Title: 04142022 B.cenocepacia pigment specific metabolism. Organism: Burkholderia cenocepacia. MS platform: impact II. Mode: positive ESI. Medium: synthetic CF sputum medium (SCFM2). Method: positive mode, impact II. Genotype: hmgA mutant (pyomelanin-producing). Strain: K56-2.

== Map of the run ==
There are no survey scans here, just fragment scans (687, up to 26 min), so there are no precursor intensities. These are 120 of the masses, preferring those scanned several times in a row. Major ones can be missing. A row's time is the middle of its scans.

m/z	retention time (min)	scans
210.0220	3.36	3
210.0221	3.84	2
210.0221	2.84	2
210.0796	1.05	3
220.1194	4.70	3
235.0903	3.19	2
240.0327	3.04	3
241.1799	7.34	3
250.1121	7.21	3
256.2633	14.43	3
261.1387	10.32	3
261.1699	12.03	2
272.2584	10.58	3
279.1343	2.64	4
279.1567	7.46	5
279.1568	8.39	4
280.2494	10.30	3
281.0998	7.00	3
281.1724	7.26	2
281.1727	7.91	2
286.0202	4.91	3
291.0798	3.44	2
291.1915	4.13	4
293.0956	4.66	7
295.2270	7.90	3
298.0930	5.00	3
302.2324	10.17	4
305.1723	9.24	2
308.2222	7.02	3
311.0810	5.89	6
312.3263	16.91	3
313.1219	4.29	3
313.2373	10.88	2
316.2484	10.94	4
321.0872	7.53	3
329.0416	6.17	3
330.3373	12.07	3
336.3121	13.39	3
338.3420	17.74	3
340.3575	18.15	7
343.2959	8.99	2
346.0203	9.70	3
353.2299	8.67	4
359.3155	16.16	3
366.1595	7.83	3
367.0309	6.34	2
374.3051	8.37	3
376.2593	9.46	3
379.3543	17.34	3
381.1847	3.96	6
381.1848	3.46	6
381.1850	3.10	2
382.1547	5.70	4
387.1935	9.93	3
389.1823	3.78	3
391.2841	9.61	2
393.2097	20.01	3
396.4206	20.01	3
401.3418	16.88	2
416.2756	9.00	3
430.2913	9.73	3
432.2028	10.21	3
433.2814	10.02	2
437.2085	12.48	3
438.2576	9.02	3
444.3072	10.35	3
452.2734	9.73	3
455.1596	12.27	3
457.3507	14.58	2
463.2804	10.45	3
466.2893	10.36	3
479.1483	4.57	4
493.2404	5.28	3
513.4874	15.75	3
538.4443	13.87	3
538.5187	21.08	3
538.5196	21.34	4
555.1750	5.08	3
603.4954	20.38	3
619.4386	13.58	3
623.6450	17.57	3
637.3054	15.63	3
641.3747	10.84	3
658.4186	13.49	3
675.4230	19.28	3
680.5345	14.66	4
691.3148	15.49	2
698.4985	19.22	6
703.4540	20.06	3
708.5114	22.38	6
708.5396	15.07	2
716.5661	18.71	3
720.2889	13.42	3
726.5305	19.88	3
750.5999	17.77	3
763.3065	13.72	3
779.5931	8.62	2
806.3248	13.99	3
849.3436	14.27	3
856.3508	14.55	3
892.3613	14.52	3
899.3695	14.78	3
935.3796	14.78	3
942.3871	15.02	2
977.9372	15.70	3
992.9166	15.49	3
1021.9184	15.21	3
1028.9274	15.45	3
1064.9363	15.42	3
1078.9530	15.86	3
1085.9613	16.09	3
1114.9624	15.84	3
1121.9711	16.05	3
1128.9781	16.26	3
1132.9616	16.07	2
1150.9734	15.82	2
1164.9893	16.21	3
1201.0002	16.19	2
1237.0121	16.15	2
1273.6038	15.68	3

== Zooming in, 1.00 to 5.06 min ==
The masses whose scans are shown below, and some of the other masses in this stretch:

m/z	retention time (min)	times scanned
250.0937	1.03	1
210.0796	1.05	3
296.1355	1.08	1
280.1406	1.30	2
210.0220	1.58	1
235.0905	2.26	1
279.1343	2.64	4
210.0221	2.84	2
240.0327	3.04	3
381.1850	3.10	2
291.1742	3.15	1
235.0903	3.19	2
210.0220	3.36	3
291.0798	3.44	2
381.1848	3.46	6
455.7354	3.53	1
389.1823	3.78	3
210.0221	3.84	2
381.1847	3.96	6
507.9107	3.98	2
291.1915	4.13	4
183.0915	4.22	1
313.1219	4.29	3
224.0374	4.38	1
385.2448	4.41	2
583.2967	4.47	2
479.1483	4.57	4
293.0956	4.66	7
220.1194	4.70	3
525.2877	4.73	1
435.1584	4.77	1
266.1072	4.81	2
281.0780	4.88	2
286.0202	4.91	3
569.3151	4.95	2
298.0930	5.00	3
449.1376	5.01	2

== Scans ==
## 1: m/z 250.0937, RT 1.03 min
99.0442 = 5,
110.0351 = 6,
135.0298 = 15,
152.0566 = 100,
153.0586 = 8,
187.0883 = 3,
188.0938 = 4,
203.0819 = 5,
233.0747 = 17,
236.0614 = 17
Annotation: Tentative composition C10H12N5O3+.
Ranked candidates: 0.07 Nc1nc2c(ncn2C2C=CC(CO)O2)c(=O)[nH]1 as [M+H]+; 0.05 2'-Deoxyguanosine, N=c1nc(O)c2ncn(C3CC(O)C(CO)O3)c2[nH]1 as [M+H-H2O]+; 0.04 C=C1OC(n2cnc3c(=O)[nH]c(N)nc32)CC1O as [M+H]+; 0.84 none of these
Fragment ions: 188.0938 = C9H10N5+; 152.0566 = C5H6N5O+; 135.0298 = C5H3N4O+; 110.0351 = C4H4N3O+; 99.0442 = C5H7O2+

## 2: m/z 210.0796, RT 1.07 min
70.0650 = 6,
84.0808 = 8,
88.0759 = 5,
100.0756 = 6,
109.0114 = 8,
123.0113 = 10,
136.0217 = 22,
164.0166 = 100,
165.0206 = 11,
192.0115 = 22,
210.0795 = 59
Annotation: The ion is C7H16NO4S+.

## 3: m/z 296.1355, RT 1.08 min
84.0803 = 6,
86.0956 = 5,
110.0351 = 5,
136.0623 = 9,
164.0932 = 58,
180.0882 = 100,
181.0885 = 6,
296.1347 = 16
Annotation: Likely formula C12H17N5O4 ([M+H]+, ion C12H18N5O4+). Class: Purine nucleosides.
Fragment ions: 296.1347 = precursor; 180.0882 = C7H10N5O+; 164.0932 = C7H10N5+; 136.0623 = C5H6N5+; 110.0351 = C4H4N3O+; 86.0956 = C5H12N+; 84.0803 = C5H10N+

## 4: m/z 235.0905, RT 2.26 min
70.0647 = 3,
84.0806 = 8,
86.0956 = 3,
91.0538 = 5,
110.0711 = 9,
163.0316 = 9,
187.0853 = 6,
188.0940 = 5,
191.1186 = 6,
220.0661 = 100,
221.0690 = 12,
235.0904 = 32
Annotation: Likely formula C12H14N2OS ([M+H]+, ion C12H15N2OS+).
Fragment ions: 235.0904 = precursor; 220.0661 = C11H12N2OS+•; 191.1186 = C11H15N2O+; 163.0316 = C8H7N2S+; 91.0538 = C7H7+; 84.0806 = C5H10N+

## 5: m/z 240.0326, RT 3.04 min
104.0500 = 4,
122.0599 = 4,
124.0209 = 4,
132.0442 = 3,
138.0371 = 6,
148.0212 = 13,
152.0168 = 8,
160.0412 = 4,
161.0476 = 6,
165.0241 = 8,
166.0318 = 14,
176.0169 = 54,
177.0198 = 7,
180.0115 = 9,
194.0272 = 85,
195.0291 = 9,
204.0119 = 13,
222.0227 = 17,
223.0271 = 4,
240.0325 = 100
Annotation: Likely formula C10H9NO4S ([M+H]+, ion C10H10NO4S+).
Ranked candidates for C10H9NO4S [M+H]+: 0.07 3-(1,3-benzothiazol-2-yl)-2,3-dihydroxypropanoic acid, O=C(O)C(O)C(O)c1nc2ccccc2s1; 0.04 2-hydroxy-2-(3-oxo-4H-1,4-benzothiazin-2-yl)acetic acid, O=C(O)C(O)C1Sc2ccccc2NC1=O; 0.89 none of these
Fragment ions: 240.0325 = precursor; 204.0119 = C10H6NO2S+; 194.0272 = C9H8NO2S+; 180.0115 = C8H6NO2S+; 176.0169 = C9H6NOS+; 166.0318 = C8H8NOS+; 152.0168 = C7H6NOS+; 148.0212 = C8H6NS+; 138.0371 = C7H8NS+; 124.0209 = C6H6NS+; 122.0599 = C7H8NO+; 104.0500 = C7H6N+

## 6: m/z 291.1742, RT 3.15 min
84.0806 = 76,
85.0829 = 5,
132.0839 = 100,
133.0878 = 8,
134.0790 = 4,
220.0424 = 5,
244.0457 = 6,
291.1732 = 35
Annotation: Likely formula C13H26N2O3S ([M+H]+, ion C13H27N2O3S+). Class: Carboxylic acids and derivatives.
Fragment ions: 291.1732 = precursor; 132.0839 = C6H14NS+; 84.0806 = C5H10N+

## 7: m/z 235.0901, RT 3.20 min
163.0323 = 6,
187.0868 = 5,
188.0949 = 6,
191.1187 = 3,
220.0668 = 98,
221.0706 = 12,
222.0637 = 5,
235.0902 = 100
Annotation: Likely formula C12H14N2OS ([M+H]+, ion C12H15N2OS+).
Fragment ions: 235.0902 = precursor; 220.0668 = C11H12N2OS+•; 187.0868 = C11H11N2O+; 163.0323 = C8H7N2S+

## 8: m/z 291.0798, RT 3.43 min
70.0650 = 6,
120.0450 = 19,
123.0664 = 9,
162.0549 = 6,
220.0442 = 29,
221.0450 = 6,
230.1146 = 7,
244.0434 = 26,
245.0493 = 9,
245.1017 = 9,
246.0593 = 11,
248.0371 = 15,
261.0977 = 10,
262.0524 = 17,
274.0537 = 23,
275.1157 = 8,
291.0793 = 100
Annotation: Neutral losses: NH3 to 274.0537. Low-mass fragments fit 123.0664 C5H7N4+, 70.0650 C4H8N+.

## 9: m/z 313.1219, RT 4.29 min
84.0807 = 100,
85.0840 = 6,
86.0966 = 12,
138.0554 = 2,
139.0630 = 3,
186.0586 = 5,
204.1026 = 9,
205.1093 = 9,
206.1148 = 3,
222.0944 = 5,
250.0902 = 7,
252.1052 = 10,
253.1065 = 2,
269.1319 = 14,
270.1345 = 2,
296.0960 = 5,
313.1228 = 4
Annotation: Neutral losses: CO2 to 269.1319. Tentative formulas, best first: C14H21N2O4S+, score 0.62. If right, neutral C14H20N2O4S, [M+H]+. Assuming C14H21N2O4S+: fragments: 269.1319 C13H21N2O2S+, 252.1052 C13H18NO2S+, 250.0902 C13H16NO2S+, 222.0944 C12H16NOS+, 186.0586 C8H12NO2S+, 86.0966 C5H12N+, 84.0807 C5H10N+.

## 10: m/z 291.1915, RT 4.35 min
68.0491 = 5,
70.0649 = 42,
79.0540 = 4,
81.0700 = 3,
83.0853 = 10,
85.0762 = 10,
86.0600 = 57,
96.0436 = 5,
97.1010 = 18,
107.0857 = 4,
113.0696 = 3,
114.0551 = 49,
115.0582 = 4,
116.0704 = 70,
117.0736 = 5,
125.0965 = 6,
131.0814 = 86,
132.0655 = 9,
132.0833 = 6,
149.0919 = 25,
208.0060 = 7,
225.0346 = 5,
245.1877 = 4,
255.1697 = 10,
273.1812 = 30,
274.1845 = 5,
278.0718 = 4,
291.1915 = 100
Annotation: Likely formula C13H26N2O5 ([M+H]+, ion C13H27N2O5+). Class: Carboxylic acids and derivatives.
Ranked candidates for C13H26N2O5 [M+H]+: 0.16 CCCCCC(O)CC(=O)N(O)CCCC(N)C(=O)O (in silico); 0.84 none of these
Fragment ions: 291.1915 = precursor; 273.1812 = C13H25N2O4+; 255.1697 = C13H23N2O3+; 149.0919 = C5H13N2O3+; 132.0655 = C5H10NO3+; 131.0814 = C5H11N2O2+; 125.0965 = C8H13O+; 116.0704 = C5H10NO2+; 114.0551 = C5H8NO2+; 107.0857 = C8H11+; 97.1010 = C7H13+; 96.0436 = C5H6NO+; 86.0600 = C4H8NO+; 85.0762 = C4H9N2+; 83.0853 = C6H11+; 79.0540 = C6H7+; 70.0649 = C4H8N+; 68.0491 = C4H6N+

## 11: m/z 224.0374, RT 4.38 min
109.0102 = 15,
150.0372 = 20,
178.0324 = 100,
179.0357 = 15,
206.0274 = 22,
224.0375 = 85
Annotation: Likely formula C10H9NO3S ([M+H]+, ion C10H10NO3S+).
Ranked candidates for C10H9NO3S [M+H]+: 0.10 2-(2-oxo-1,3-benzothiazol-3-yl)propanoic acid, CC(C(=O)O)n1c(=O)sc2ccccc21; 0.04 2-(3-oxo-1,2-benzothiazol-2-yl)propanoic acid, CC(C(=O)O)n1sc2ccccc2c1=O; 0.86 none of these
Fragment ions: 224.0375 = precursor; 206.0274 = C10H8NO2S+; 178.0324 = C9H8NOS+; 150.0372 = C8H8NS+; 109.0102 = C6H5S+

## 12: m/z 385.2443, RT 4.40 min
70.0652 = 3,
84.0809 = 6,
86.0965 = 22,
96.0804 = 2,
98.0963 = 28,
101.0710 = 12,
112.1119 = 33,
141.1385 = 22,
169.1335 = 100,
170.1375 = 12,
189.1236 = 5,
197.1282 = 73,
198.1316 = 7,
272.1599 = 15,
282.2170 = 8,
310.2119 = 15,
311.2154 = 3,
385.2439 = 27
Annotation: Likely formula C18H32N4O5 ([M+H]+, ion C18H33N4O5+). Class: Carboxylic acids and derivatives.
Fragment ions: 385.2439 = precursor; 310.2119 = C16H28N3O3+; 282.2170 = C15H28N3O2+; 272.1599 = C12H22N3O4+; 197.1282 = C10H17N2O2+; 189.1236 = C8H17N2O3+; 169.1335 = C9H17N2O+; 141.1385 = C8H17N2+; 112.1119 = C7H14N+; 101.0710 = C4H9N2O+; 98.0963 = C6H12N+; 86.0965 = C5H12N+; 84.0809 = C5H10N+

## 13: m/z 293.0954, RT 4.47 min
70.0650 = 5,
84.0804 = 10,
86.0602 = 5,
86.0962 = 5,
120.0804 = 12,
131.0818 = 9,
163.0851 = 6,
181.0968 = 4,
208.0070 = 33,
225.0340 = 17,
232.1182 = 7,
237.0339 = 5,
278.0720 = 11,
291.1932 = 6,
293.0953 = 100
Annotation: Tentative composition C14H17N2O3S+.
Fragment ions: 293.0953 = precursor; 278.0720 = C13H14N2O3S+•; 208.0070 = C9H6NO3S+; 181.0968 = C9H13N2O2+; 131.0818 = C5H11N2O2+; 120.0804 = C8H10N+; 86.0962 = C5H12N+; 86.0602 = C4H8NO+; 84.0804 = C5H10N+; 70.0650 = C4H8N+

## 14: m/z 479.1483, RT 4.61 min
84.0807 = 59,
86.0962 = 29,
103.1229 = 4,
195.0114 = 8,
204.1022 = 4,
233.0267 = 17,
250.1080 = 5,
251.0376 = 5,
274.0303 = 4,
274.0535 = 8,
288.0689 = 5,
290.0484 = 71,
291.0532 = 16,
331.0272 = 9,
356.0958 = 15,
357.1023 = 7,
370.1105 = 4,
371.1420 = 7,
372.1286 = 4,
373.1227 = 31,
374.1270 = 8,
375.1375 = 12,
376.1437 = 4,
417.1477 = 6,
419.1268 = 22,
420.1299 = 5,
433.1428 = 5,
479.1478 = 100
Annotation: Neutral losses: C2H4O2 to 419.1268. Low-mass fragments fit 103.1229 C5H15N2+, 86.0962 C5H12N+, 84.0807 C5H10N+.

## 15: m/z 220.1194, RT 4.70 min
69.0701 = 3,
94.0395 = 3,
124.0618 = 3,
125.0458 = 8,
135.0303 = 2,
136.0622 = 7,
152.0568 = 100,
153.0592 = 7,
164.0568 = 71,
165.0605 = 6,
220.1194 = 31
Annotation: Likely formula C10H13N5O ([M+H]+, ion C10H14N5O+).
Ranked candidates for C10H13N5O [M+H]+: 0.42 8-oxo-isopentenyladenine, CC(C)=CCNc1ncnc2[nH]c(=O)[nH]c12; 0.18 6-(3-methylbut-2-enylimino)-3,5-dihydropurin-2-one, CC(C)=CCN=C1NC(=O)NC2=NC=NC21; 0.40 none of these
Fragment ions: 220.1194 = precursor; 164.0568 = C6H6N5O+; 152.0568 = C5H6N5O+; 136.0622 = C5H6N5+; 125.0458 = C4H5N4O+

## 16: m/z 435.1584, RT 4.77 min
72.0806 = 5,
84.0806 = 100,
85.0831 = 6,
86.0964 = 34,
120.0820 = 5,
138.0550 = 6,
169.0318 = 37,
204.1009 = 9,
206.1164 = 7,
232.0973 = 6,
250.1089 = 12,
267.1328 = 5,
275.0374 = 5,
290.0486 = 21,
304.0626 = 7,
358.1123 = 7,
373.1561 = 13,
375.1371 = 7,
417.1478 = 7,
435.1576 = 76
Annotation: Tentative formulas, best first: C21H27N2O6S+, score 0.73. If right, neutral C21H26N2O6S, [M+H]+. Assuming C21H27N2O6S+: fragment formulas: 417.1478 C21H25N2O5S+, 375.1371 C19H23N2O4S+, 304.0626 C15H14NO4S+, 290.0486 C14H12NO4S+, 275.0374 C14H11O4S+, 267.1328 C13H19N2O4+, 232.0973 C13H14NO3+, 206.1164 C12H16NO2+, 204.1009 C12H14NO2+, 169.0318 C8H9O2S+, 138.0550 C7H8NO2+, 86.0964 C5H12N+, 84.0806 C5H10N+, 72.0806 C4H10N+.

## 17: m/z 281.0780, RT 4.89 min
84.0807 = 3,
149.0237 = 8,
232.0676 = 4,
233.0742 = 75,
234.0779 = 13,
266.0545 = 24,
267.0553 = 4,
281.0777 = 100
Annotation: Neutral losses: CH4S to 233.0742. Tentative formulas, best first: C13H17N2OS2+, score 0.13.

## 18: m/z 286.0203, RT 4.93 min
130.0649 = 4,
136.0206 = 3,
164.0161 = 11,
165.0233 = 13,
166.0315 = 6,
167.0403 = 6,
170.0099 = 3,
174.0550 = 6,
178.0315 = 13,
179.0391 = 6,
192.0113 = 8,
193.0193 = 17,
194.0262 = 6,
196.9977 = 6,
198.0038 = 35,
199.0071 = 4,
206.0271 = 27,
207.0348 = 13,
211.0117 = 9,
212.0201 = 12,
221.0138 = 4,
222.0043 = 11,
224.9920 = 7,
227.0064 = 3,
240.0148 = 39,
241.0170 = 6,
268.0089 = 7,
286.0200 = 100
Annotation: The ion is C11H12NO4S2+.
Fragment ions: 286.0200 = precursor; 268.0089 = C11H10NO3S2+; 240.0148 = C10H10NO2S2+; 222.0043 = C10H8NOS2+; 221.0138 = C10H7NO3S+•; 212.0201 = C9H10NOS2+; 211.0117 = C9H9NOS2+•; 207.0348 = C10H9NO2S+•; 206.0271 = C10H8NO2S+; 198.0038 = C8H8NOS2+; 194.0262 = C9H8NO2S+; 193.0193 = C9H7NO2S+•; 192.0113 = C9H6NO2S+; 179.0391 = C9H9NOS+•; 178.0315 = C9H8NOS+; 174.0550 = C10H8NO2+; 170.0099 = C7H8NS2+; 167.0403 = C8H9NOS+•; 166.0315 = C8H8NOS+; 165.0233 = C8H7NOS+•; 164.0161 = C8H6NOS+; 136.0206 = C7H6NS+; 130.0649 = C9H8N+

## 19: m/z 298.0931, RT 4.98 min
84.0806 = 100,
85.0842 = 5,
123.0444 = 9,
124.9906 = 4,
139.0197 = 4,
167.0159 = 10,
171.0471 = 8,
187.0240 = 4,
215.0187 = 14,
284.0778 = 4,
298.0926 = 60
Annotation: Tentative formulas, best first: C14H20NO2S2+, score 0.88; C13H16NO7+, score 0.12. If right, neutral C14H19NO2S2, [M+H]+. Assuming C14H20NO2S2+: assigned product ions: 284.0778 C13H18NO2S2+, 215.0187 C9H11O2S2+, 171.0471 C8H11O2S+, 167.0159 C8H7O2S+, 123.0444 C7H7O2+, 84.0806 C5H10N+.

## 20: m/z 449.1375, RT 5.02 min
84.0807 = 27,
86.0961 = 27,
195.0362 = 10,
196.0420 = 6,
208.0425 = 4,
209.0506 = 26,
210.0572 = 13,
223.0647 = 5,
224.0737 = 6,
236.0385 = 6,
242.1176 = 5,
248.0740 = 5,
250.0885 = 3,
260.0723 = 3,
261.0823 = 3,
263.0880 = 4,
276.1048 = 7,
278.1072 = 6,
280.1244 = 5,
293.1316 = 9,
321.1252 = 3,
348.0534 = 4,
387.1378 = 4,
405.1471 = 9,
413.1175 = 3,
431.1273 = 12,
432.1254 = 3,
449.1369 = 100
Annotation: Neutral losses: H2O to 431.1273, CO2 to 405.1471. Low-mass fragments fit 86.0961 C5H12N+, 84.0807 C5H10N+.

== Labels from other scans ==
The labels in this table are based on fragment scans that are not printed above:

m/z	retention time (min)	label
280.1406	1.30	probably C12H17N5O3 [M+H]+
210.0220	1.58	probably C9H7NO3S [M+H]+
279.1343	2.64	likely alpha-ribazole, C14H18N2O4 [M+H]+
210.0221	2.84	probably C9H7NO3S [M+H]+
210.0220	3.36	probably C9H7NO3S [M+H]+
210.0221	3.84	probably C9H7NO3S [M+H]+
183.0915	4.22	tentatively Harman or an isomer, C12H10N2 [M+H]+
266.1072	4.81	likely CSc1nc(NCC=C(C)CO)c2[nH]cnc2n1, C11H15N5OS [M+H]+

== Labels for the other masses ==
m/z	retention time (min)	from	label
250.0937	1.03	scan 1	tentatively C10H12N5O3+
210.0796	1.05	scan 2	probably C7H16NO4S+
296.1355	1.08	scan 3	probably C12H17N5O4 [M+H]+
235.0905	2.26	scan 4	probably C12H14N2OS [M+H]+
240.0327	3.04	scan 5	probably C10H9NO4S [M+H]+
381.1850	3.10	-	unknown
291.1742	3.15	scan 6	probably C13H26N2O3S [M+H]+
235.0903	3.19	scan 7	probably C12H14N2OS [M+H]+
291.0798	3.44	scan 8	unknown
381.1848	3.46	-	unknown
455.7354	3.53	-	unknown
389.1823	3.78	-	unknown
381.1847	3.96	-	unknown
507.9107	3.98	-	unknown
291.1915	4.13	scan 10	probably C13H26N2O5 [M+H]+
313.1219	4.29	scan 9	unknown
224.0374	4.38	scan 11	probably C10H9NO3S [M+H]+
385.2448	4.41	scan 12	probably C18H32N4O5 [M+H]+
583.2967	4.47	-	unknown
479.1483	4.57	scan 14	unknown
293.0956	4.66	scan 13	tentatively C14H17N2O3S+
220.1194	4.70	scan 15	probably C10H13N5O [M+H]+
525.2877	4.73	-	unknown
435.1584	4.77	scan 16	unknown
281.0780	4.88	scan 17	unknown
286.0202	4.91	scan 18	C11H12NO4S2+
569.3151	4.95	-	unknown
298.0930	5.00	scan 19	unknown
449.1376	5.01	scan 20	unknown